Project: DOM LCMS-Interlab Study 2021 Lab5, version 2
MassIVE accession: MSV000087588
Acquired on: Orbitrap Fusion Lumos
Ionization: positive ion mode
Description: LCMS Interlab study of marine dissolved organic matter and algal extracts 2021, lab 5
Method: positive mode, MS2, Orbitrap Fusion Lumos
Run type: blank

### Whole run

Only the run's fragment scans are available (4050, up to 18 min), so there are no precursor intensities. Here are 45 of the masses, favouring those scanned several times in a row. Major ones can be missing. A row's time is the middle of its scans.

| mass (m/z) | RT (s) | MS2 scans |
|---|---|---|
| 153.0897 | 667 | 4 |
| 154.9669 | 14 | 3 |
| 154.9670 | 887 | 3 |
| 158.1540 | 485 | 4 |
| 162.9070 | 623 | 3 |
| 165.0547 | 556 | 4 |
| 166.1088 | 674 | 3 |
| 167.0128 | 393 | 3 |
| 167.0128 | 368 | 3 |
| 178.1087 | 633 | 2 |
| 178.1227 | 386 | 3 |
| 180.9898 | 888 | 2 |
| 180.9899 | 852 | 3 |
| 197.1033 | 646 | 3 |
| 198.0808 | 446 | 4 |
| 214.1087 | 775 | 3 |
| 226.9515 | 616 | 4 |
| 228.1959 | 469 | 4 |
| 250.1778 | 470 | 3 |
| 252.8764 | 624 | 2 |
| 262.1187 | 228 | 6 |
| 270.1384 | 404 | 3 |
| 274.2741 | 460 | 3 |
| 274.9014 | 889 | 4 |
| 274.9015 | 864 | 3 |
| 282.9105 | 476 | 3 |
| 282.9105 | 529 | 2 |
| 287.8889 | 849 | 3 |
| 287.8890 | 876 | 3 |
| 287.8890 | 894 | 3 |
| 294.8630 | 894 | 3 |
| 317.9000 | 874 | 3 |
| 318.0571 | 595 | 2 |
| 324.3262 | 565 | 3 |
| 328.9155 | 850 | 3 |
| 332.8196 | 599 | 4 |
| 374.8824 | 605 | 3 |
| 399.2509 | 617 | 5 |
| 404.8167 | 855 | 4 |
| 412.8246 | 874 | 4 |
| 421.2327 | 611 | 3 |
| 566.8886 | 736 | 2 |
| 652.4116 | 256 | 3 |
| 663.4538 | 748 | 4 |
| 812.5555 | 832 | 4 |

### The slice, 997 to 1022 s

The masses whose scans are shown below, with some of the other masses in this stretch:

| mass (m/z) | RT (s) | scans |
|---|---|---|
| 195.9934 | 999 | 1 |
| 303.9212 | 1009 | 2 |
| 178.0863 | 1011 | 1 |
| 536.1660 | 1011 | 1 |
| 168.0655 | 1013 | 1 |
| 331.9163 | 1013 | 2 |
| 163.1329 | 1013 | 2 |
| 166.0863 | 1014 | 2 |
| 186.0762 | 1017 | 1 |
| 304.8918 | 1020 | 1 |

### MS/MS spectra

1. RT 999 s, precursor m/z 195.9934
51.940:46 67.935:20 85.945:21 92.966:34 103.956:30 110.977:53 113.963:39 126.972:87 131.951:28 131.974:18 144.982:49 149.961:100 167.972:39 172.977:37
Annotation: Reads as inorganic or metal-containing ion. Estimated probability 0.80.

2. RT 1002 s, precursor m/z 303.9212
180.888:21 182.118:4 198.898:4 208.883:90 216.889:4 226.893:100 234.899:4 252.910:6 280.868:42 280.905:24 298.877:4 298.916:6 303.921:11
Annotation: Reads as inorganic or metal-containing ion. Estimated probability 0.80.

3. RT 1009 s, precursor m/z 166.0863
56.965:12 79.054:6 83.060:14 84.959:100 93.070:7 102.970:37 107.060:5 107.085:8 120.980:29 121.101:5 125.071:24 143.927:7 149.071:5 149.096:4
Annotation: Best ion formula, uncertain: C9H12NO2+. Much of the strong signal is not assigned to this ion.

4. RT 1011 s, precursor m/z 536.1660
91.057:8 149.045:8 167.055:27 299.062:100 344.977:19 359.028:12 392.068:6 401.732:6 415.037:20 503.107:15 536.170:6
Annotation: Reads as siloxane background ion. Estimated probability 0.95.

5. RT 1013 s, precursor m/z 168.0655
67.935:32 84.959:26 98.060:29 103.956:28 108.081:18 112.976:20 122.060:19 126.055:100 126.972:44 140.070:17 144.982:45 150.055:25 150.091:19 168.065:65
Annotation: The ion is C8H10NO3+.

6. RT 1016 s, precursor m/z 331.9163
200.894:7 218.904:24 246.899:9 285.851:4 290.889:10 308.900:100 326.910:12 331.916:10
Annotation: Reads as inorganic or metal-containing ion. Estimated probability 0.80.

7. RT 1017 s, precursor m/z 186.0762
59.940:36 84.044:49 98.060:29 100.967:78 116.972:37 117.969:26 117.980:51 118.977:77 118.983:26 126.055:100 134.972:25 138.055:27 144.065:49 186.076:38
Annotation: The ion is C8H12NO4+.

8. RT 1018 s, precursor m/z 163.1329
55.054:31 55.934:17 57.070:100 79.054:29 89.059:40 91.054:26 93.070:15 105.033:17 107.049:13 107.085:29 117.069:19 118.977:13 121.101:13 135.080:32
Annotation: Ion C8H19O3+, likely [M+H]+ of C8H18O3; structure open. Estimated probability 0.84.
Candidates for C8H18O3 [M+H]+, with the chance of each: 0.15 CC(O)CCOCCC(C)O; 0.85 not listed
Peak assignments: 93.070 C7H9+; 89.059 C4H9O2+ (loss of C4H10O); 79.054 C6H7+; 57.070 C4H9+ (loss of C4H10O3); 55.054 C4H7+

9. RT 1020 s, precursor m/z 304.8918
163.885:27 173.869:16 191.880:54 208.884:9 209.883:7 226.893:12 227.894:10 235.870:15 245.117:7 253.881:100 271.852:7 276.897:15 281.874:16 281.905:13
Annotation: Reads as inorganic or metal-containing ion. Estimated probability 0.80.

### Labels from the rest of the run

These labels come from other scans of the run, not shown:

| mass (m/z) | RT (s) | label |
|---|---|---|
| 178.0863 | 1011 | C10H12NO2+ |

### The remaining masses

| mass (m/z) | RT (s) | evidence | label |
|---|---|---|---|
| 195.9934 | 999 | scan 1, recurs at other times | probably an inorganic or metal-containing ion (perhaps background, or a peak's tail) |
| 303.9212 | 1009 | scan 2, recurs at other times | probably an inorganic or metal-containing ion (perhaps background, or a peak's tail) |
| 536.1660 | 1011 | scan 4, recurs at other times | probably a siloxane background ion (perhaps background, or a peak's tail) |
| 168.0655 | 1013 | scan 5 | probably C8H10NO3+ |
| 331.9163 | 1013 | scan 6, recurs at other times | probably an inorganic or metal-containing ion (perhaps background, or a peak's tail) |
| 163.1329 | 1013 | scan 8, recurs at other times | probably C8H18O3 [M+H]+ (perhaps background, or a peak's tail) |
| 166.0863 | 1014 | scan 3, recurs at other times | tentatively C9H12NO2+ (the spectrum may be mixed) (perhaps background, or a peak's tail) |
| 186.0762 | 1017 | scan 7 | probably C8H12NO4+ |
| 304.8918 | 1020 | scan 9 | probably an inorganic or metal-containing ion |